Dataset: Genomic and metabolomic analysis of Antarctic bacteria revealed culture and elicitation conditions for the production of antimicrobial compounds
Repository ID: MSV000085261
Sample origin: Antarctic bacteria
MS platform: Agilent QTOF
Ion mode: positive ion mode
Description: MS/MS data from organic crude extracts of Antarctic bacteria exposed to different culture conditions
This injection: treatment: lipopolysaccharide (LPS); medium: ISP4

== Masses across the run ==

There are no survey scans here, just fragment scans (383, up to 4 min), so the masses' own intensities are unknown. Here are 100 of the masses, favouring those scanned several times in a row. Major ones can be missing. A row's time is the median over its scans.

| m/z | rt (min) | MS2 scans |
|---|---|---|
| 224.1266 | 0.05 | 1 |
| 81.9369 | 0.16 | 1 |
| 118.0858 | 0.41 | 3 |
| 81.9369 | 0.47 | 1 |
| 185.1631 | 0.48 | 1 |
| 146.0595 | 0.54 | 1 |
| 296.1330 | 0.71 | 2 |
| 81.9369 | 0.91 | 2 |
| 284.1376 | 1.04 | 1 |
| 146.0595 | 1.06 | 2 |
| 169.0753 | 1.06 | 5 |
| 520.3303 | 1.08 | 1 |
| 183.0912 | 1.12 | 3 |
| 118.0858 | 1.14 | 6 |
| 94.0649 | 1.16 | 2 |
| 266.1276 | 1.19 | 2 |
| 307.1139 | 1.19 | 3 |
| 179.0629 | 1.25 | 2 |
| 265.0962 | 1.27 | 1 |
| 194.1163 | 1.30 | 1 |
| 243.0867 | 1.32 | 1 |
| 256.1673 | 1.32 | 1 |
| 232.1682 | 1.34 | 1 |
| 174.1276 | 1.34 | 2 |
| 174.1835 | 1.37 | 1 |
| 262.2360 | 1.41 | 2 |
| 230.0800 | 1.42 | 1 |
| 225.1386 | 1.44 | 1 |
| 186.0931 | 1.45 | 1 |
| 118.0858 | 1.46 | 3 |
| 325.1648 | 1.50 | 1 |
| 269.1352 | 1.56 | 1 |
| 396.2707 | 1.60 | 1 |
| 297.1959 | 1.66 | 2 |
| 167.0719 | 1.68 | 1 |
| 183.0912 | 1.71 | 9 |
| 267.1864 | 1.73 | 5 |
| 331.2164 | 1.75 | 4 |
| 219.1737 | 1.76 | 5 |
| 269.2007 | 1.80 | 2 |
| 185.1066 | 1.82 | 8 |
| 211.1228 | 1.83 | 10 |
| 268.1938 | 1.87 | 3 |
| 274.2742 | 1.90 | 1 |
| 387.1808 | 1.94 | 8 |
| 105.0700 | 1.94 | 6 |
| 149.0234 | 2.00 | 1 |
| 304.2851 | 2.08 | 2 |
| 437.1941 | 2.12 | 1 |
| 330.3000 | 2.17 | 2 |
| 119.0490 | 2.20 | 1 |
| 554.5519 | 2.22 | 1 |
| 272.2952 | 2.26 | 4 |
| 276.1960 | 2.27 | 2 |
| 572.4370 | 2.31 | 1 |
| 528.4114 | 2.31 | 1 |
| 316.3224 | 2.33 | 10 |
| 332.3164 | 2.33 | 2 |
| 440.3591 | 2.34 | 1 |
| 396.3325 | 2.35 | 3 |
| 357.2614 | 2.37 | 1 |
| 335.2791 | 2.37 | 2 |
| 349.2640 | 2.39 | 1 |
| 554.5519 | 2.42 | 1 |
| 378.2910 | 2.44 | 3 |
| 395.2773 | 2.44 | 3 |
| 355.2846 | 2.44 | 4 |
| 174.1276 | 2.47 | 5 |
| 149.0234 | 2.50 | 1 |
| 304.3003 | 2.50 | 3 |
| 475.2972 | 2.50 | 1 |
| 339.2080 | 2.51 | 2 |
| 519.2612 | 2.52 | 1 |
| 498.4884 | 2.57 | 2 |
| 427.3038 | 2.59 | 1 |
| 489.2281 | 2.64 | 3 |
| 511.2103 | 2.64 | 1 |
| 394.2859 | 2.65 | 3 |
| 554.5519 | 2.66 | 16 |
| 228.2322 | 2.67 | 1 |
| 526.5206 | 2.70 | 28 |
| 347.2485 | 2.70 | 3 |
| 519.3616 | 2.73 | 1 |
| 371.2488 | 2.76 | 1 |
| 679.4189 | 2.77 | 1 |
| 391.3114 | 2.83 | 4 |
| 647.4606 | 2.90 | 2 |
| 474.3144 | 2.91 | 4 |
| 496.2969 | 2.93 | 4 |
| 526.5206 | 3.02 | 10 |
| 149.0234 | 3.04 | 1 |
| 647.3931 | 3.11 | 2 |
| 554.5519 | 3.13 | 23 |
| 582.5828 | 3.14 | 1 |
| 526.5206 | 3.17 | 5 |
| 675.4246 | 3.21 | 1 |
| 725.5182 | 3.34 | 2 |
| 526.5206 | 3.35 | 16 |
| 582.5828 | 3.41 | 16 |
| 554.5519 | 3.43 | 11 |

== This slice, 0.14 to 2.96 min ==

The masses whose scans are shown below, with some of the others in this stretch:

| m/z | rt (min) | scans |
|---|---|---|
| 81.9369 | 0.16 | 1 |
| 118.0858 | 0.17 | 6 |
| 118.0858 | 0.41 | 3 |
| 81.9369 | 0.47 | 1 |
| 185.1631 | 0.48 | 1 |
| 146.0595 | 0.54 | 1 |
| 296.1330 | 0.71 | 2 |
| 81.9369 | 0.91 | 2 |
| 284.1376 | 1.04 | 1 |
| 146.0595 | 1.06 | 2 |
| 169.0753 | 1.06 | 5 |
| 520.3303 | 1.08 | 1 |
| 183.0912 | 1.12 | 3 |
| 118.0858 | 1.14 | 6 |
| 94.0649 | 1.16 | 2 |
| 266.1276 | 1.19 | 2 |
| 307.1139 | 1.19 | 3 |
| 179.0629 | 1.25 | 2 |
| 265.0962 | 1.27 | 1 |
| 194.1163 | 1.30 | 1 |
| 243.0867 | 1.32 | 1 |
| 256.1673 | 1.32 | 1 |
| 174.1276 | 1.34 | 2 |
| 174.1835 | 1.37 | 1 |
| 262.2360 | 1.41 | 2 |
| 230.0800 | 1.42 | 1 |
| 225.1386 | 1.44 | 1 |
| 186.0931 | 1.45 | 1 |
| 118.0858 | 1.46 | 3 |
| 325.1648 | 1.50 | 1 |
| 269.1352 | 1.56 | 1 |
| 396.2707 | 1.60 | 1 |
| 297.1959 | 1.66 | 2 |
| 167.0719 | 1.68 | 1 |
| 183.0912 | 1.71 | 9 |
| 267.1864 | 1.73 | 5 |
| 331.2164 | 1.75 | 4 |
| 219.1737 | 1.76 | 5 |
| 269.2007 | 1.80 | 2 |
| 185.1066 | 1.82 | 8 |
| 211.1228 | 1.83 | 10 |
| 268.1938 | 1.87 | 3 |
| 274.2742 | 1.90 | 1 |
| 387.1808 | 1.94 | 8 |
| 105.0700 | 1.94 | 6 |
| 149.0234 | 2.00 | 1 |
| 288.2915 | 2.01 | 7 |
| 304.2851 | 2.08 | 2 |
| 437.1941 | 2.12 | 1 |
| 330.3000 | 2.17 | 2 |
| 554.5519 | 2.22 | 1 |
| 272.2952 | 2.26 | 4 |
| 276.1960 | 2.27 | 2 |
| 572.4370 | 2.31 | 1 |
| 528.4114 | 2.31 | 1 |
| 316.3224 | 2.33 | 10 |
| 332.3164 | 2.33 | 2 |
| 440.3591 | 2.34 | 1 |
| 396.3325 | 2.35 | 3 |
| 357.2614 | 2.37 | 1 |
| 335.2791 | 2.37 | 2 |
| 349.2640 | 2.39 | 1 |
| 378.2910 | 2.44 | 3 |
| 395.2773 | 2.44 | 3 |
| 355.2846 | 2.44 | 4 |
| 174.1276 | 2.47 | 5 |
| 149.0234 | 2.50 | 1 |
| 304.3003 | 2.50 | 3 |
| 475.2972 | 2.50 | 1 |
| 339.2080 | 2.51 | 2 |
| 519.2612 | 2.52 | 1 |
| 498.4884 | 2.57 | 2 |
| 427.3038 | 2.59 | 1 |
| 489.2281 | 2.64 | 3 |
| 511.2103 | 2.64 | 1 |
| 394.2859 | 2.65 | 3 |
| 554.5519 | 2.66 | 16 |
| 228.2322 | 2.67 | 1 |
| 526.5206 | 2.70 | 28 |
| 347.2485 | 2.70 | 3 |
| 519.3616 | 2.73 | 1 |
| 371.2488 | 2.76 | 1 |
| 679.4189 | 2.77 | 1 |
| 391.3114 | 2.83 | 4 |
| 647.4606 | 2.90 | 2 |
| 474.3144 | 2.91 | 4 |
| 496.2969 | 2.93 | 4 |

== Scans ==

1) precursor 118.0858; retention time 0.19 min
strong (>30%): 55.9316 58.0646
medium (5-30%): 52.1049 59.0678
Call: Mass differences fit C2H4O2 to 58.0646. Tentative composition C5H12NO2+. Estimated probability 0.85.

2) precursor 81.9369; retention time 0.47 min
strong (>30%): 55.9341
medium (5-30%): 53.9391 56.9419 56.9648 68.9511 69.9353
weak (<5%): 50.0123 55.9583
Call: Reads as inorganic or metal-containing ion. Estimated probability 0.80.

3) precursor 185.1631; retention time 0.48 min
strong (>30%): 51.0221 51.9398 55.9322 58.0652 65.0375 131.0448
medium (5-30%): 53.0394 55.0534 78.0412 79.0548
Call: Fragments with one fitting formula: 58.0652 C3H8N+, 55.0534 C4H7+.

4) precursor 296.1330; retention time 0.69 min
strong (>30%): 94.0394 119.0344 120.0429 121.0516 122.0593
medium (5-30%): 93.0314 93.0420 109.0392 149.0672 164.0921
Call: Mass differences fit C5H8O4 to 164.0921. [M+H]+ of C12H17N5O4, probably N6,N6-Dimethyladenosine, CN(C)c1ncnc2c1ncn2C1OC(CO)C(O)C1O. Estimated probability 0.74.
Candidates for C12H17N5O4 [M+H]+, with the chance of each: N6,N6-Dimethyladenosine, CN(C)c1ncnc2c1ncn2C1OC(CO)C(O)C1O 0.74; other 0.26

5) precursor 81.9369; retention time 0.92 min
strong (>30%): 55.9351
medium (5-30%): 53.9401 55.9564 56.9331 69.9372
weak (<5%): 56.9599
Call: Reads as inorganic or metal-containing ion. Estimated probability 0.80.

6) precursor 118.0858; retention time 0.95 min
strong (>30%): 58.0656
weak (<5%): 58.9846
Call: Mass differences fit C2H4O2 to 58.0656. The ion is C5H12NO2+. A better scan would help confirm this. Estimated probability 0.94.

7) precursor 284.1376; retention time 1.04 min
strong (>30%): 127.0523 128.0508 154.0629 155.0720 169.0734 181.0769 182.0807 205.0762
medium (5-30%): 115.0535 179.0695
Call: Likely formula C16H17N3O2 ([M+H]+, ion C16H18N3O2+). Estimated probability 0.76.

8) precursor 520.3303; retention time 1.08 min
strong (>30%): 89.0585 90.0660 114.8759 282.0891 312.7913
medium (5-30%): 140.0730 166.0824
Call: [M+NH4]+ of C22H46O12, probably undecaethylene glycol, OCCOCCOCCOCCOCCOCCOCCOCCOCCOCCOCCO. Estimated probability 0.82.
Candidates for C22H46O12 [M+NH4]+, with the chance of each: undecaethylene glycol, OCCOCCOCCOCCOCCOCCOCCOCCOCCOCCOCCO 0.82; other 0.18

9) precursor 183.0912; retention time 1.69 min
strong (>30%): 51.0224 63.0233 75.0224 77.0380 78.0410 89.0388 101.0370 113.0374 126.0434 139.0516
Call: Assigned product ions: 89.0388 C7H5+, 77.0380 C6H5+, 63.0233 C5H3+, 51.0224 C4H3+. Likely formula C12H10N2 ([M+H]+, ion C12H11N2+). Estimated probability 0.96.
Candidates for C12H10N2 [M+H]+, with the chance of each: 5,10-dihydrophenazine, c1ccc2c(c1)Nc1ccccc1N2 0.07; 9H-carbazol-3-amine, Nc1ccc2[nH]c3ccccc3c2c1 0.05; other 0.88

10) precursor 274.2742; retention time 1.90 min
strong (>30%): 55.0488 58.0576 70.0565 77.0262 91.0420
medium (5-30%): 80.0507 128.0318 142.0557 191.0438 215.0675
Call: The ion is C16H36NO2+. A better scan would help confirm this. Some main peaks are unassigned, so the spectrum may be mixed.

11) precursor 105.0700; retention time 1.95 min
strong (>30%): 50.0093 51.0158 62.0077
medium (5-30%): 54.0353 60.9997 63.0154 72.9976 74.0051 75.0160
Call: The ion is C8H9+. Some main peaks are unassigned, so the spectrum may be mixed.

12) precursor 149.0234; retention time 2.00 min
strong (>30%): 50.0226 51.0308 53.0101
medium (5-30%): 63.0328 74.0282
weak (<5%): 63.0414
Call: Tentative composition C8H5O3+. Some main peaks are unassigned, so the spectrum may be mixed.

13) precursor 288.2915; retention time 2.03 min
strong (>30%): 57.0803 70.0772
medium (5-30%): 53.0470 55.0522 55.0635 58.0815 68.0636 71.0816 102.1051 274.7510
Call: Tentative composition C17H38NO2+. A better scan would help confirm this. Some main peaks are unassigned, so the spectrum may be mixed.

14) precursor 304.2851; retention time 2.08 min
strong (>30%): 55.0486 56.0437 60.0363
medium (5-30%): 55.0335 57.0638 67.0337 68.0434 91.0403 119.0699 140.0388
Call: Tentative composition C17H38NO3+. This ion alone may not settle the call. Some main peaks are unassigned, so the spectrum may be mixed.

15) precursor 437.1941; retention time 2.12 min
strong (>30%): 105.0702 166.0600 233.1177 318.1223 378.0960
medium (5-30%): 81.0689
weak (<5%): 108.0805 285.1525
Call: Tentative composition C24H30NaO6+. A better scan would help confirm this. Estimated probability 0.61.
Candidates for C24H30O6 [M+Na]+, with the chance of each: Eplerenone, COC(=O)C1CC2=CC(=O)CCC2(C)C23OC2CC2(C)C(CCC24CCC(=O)O4)C13 0.18; other 0.82

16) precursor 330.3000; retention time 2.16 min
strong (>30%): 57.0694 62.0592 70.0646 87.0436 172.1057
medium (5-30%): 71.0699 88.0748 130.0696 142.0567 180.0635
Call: The ion is C19H40NO3+. A better scan would help confirm this. Estimated probability 0.95.

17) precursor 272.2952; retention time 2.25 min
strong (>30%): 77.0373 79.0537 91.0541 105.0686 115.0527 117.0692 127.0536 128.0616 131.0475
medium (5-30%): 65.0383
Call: Tentative composition C17H38NO+. A better scan would help confirm this.

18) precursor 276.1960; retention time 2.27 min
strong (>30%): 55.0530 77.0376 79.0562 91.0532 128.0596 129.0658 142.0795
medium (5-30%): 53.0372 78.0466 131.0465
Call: The ion is C17H26NO2+. A better scan would help confirm this. Estimated probability 0.98.

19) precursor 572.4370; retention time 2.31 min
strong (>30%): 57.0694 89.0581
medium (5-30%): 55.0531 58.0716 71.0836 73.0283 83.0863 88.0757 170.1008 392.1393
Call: Assigned product ions: 89.0581 C4H9O2+, 57.0694 C4H9+, 55.0531 C4H7+. [M+NH4]+ of C28H58O10; a weak lead is CCCCCCCCCCOCCOCCOCCOCCOCCOCCOCCOCCOCCO or something close to it. Estimated probability 0.55.

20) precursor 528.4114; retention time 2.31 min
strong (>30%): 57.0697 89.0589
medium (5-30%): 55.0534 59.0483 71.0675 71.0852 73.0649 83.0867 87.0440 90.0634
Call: [M+NH4]+ of C26H54O9; a weak lead is CCCCCCCCCCOCCOCCOCCOCCOCCOCCOCCOCCO or something close to it. Estimated probability 0.60.

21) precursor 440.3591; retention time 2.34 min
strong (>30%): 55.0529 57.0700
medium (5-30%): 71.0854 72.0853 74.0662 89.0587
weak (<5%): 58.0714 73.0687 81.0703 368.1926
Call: Peaks explained: 57.0700 C4H9+, 55.0529 C4H7+. Likely formula C22H46O7 ([M+NH4]+, ion C22H50NO7+). Estimated probability 0.83.
Candidates for C22H46O7 [M+NH4]+, with the chance of each: CCCCCCCCCCOCCOCCOCCOCCOCCOCCO 0.50; other 0.50

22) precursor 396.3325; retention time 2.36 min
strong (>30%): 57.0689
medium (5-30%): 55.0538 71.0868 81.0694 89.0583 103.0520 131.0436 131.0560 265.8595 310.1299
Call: Likely formula C20H42O6 ([M+NH4]+, ion C20H46NO6+). A better scan would help confirm this. Estimated probability 0.72.
Candidates for C20H42O6 [M+NH4]+, with the chance of each: 2-[2-[2-[2-(2-decoxyethoxy)ethoxy]ethoxy]ethoxy]ethanol, CCCCCCCCCCOCCOCCOCCOCCOCCO 0.27; CCCCCCC(C)CCOCCOCCOCCOCCOCCO 0.04; other 0.69

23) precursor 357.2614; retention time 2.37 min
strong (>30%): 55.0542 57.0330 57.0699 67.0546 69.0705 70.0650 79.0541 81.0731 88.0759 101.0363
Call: Fragments with one fitting formula: 69.0705 C5H9+, 67.0546 C5H7+, 57.0699 C4H9+, 57.0330 C3H5O+, 55.0542 C4H7+.

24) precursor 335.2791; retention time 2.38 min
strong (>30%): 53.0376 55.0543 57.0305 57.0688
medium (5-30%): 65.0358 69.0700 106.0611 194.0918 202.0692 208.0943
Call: Likely formula C18H38O5 ([M+H]+, ion C18H39O5+). A better scan would help confirm this. Estimated probability 0.92.
Candidates for C18H38O5 [M+H]+, with the chance of each: 2-[2-[2-(2-decoxyethoxy)ethoxy]ethoxy]ethanol, CCCCCCCCCCOCCOCCOCCOCCO 0.42; 2-[2-[2-[2-(3-methylnonoxy)ethoxy]ethoxy]ethoxy]ethanol, CCCCCCC(C)CCOCCOCCOCCOCCO 0.05; other 0.53

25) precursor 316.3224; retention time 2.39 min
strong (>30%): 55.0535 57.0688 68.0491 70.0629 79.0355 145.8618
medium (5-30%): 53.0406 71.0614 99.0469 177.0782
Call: The ion is C19H42NO2+. A better scan would help confirm this. Some main peaks are unassigned, so the spectrum may be mixed.

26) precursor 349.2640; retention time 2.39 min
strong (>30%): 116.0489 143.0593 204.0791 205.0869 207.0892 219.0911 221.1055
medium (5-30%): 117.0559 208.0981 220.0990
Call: Fragments: 207.0892 C14H11N2+, 143.0593 C9H7N2+, 116.0489 C8H6N+. Likely formula C24H32N2 ([M+H]+, ion C24H33N2+). Estimated probability 0.80.

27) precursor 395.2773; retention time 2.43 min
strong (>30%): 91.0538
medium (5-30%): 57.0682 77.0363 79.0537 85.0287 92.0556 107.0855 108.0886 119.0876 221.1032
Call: Likely formula C23H38O5 ([M+H]+, ion C23H39O5+). A better scan would help confirm this. Estimated probability 0.71.
Candidates for C23H38O5 [M+H]+, with the chance of each: Gemeprost, CCCCC(C)(C)C(O)C=CC1C(O)CC(=O)C1CCCCC=CC(=O)OC 0.18; other 0.82

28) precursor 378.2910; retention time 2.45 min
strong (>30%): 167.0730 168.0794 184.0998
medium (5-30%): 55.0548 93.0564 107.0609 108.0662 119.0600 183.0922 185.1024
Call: Fragments with one fitting formula: 55.0548 C4H7+.

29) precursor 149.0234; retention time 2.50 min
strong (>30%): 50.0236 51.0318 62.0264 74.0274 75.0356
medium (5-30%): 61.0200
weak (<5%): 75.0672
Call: Tentative composition C8H5O3+. A better scan would help confirm this. Some main peaks are unassigned, so the spectrum may be mixed.

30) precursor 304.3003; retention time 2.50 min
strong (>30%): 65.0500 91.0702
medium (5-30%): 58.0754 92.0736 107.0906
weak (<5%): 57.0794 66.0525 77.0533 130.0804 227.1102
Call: The ion is C21H38N+. Some main peaks are unassigned, so the spectrum may be mixed.

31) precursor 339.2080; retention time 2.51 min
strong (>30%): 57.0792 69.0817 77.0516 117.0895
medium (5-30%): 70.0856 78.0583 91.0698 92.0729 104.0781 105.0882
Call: Tentative composition C21H27N2O2+. A better scan would help confirm this. Some main peaks are unassigned, so the spectrum may be mixed.

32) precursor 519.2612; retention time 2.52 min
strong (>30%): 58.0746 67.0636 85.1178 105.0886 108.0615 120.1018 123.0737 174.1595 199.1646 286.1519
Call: Fragments with one fitting formula: 174.1595 C8H20N3O+, 120.1018 C5H14NO2+.

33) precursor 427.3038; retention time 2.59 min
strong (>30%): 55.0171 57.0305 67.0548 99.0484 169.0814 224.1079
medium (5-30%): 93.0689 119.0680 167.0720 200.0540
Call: Fragments with one fitting formula: 67.0548 C5H7+, 55.0171 C3H3O+.

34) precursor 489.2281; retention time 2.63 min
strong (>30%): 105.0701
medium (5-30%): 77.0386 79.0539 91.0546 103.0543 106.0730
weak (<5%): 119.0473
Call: Fragments with one fitting formula: 105.0701 C8H9+, 103.0543 C8H7+, 91.0546 C7H7+, 77.0386 C6H5+.

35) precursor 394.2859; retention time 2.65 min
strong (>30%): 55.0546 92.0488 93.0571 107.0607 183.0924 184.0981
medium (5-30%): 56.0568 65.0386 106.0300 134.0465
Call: Fragments with one fitting formula: 65.0386 C5H5+, 55.0546 C4H7+.

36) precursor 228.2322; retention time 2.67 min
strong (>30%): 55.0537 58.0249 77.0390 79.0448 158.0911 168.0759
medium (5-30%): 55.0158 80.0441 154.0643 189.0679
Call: Tentative composition C14H30NO+. A better scan would help confirm this. Some main peaks are unassigned, so the spectrum may be mixed.

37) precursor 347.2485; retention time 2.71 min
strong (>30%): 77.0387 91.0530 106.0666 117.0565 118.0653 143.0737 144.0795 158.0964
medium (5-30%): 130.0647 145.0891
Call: Assigned product ions: 158.0964 C11H12N+, 144.0795 C10H10N+, 130.0647 C9H8N+, 118.0653 C8H8N+, 91.0530 C7H7+, 77.0387 C6H5+. Tentative composition C24H31N2+. Estimated probability 0.57.
Candidates for C24H30N2 [M+H]+, with the chance of each: CC1=CC(C)(C)Nc2ccc(C3(C)CC(C)(C)Nc4ccccc43)cc21 0.16; other 0.84

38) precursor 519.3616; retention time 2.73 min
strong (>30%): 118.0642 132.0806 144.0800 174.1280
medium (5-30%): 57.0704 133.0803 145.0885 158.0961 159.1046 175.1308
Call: Fragments with one fitting formula: 158.0961 C11H12N+, 132.0806 C9H10N+, 57.0704 C4H9+.

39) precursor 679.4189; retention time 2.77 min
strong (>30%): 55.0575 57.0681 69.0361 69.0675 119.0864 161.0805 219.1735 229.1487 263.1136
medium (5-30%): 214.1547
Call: Tentatively CC(C)(C)c1cc(CCC(=O)OCC(CO)(CO)COC(=O)CCc2cc(C(C)(C)C)c(O)c(C(C)(C)C)c2)cc(C(C)(C)C)c1O (C39H60O8, [M+Na]+). This ion alone may not settle the call. Estimated probability 0.51.

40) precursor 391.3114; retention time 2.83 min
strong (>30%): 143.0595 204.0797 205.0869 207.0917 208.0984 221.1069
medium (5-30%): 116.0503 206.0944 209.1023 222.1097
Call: Peaks explained: 221.1069 C15H13N2+, 207.0917 C14H11N2+, 204.0797 C15H10N+, 143.0595 C9H7N2+. Tentative composition C27H39N2+. Estimated probability 0.63.

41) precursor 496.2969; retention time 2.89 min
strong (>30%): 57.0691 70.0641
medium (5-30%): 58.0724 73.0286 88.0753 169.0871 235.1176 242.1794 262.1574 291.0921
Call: Tentative composition C28H44NNaO3P+. This ion alone may not settle the call. Estimated probability 0.77.

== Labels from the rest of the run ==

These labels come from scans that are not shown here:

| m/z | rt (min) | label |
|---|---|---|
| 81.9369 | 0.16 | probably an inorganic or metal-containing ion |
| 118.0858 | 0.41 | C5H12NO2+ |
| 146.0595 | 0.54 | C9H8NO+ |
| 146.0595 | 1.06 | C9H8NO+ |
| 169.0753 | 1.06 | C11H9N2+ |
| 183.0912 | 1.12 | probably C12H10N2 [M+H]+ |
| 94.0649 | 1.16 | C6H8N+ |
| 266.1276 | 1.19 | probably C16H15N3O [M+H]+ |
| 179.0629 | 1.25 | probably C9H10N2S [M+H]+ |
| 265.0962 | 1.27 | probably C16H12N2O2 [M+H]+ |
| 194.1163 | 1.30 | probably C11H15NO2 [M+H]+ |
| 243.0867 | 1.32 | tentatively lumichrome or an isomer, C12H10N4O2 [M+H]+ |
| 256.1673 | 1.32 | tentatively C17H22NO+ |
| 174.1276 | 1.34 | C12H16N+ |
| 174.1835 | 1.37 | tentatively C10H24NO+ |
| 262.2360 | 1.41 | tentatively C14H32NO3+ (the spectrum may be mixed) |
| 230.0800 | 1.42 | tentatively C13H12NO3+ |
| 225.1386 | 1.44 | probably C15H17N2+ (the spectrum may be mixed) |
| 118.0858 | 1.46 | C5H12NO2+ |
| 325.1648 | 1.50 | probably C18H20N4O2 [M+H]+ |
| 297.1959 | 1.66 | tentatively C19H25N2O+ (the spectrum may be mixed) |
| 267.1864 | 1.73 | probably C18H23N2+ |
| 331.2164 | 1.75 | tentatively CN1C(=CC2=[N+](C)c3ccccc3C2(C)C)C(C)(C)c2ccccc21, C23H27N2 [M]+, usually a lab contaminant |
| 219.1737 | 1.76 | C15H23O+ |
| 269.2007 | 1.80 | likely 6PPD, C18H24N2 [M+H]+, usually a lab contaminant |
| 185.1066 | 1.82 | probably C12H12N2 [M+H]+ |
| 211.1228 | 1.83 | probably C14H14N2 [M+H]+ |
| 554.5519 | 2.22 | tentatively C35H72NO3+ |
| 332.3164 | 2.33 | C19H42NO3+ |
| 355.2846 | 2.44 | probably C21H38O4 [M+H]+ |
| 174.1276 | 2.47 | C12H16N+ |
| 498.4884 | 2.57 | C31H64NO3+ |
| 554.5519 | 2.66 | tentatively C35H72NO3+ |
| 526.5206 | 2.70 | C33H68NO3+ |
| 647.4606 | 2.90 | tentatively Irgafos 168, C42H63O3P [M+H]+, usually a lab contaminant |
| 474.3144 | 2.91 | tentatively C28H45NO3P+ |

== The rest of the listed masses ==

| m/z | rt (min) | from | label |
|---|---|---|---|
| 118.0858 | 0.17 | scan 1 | tentatively C5H12NO2+ |
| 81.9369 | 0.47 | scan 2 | probably an inorganic or metal-containing ion |
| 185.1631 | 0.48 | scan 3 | unknown |
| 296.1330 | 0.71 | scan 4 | likely N6,N6-Dimethyladenosine, C12H17N5O4 [M+H]+ |
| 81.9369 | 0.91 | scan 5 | probably an inorganic or metal-containing ion |
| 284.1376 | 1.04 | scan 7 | probably C16H17N3O2 [M+H]+ |
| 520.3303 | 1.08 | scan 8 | likely undecaethylene glycol, C22H46O12 [M+NH4]+, usually a lab contaminant |
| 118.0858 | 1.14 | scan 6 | probably C5H12NO2+ |
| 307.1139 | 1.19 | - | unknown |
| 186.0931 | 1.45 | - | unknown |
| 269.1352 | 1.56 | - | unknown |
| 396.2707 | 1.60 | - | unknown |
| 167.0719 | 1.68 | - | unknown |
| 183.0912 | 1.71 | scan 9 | probably C12H10N2 [M+H]+ |
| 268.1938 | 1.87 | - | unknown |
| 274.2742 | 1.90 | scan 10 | probably C16H36NO2+ (the spectrum may be mixed) |
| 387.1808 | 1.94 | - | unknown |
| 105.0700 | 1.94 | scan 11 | probably C8H9+ (the spectrum may be mixed) |
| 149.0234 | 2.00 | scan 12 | tentatively C8H5O3+ (the spectrum may be mixed) |
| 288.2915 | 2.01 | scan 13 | tentatively C17H38NO2+ (the spectrum may be mixed) |
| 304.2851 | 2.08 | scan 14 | tentatively C17H38NO3+ (the spectrum may be mixed) |
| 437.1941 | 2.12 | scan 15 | tentatively C24H30NaO6+ |
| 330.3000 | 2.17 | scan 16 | probably C19H40NO3+ |
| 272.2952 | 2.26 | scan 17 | tentatively C17H38NO+ |
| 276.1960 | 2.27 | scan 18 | probably C17H26NO2+ |
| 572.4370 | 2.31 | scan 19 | tentatively CCCCCCCCCCOCCOCCOCCOCCOCCOCCOCCOCCOCCO or an isomer, C28H58O10 [M+NH4]+, usually a lab contaminant |
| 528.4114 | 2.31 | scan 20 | tentatively CCCCCCCCCCOCCOCCOCCOCCOCCOCCOCCOCCO or an isomer, C26H54O9 [M+NH4]+, usually a lab contaminant |
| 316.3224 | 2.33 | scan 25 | probably C19H42NO2+ (the spectrum may be mixed) |
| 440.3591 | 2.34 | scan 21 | probably C22H46O7 [M+NH4]+ |
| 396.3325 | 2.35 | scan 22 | probably C20H42O6 [M+NH4]+ |
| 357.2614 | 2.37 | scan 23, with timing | probably [M+Na]+ of the molecule that gives 335.2791 (C18H38O5) |
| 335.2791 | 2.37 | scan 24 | probably C18H38O5 [M+H]+ |
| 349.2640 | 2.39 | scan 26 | probably C24H32N2 [M+H]+ |
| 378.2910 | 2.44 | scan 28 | unknown |
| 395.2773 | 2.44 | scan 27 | probably C23H38O5 [M+H]+ |
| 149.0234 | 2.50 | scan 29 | tentatively C8H5O3+ (the spectrum may be mixed) |
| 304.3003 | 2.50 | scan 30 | probably C21H38N+ (the spectrum may be mixed) |
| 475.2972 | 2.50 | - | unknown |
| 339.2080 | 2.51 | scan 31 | tentatively C21H27N2O2+ (the spectrum may be mixed) |
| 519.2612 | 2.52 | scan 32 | unknown |
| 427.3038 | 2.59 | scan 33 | unknown |
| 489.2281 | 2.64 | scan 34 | unknown |
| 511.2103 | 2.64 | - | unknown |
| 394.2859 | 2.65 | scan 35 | unknown |
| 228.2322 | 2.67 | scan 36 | tentatively C14H30NO+ (the spectrum may be mixed) |
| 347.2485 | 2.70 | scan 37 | tentatively C24H31N2+ |
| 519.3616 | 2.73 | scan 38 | unknown |
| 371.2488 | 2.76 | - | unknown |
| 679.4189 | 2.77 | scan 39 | tentatively CC(C)(C)c1cc(CCC(=O)OCC(CO)(CO)COC(=O)CCc2cc(C(C)(C)C)c(O)c(C(C)(C)C)c2)cc(C(C)(C)C)c1O, C39H60O8 [M+Na]+, usually a lab contaminant |
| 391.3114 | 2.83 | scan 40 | tentatively C27H39N2+ |
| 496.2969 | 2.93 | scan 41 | tentatively C28H44NNaO3P+ |

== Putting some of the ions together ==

- At 2.37 min, 2 masses probably come from one molecule, C18H38O5: 335.2791 [M+H]+ and 357.2614 [M+Na]+.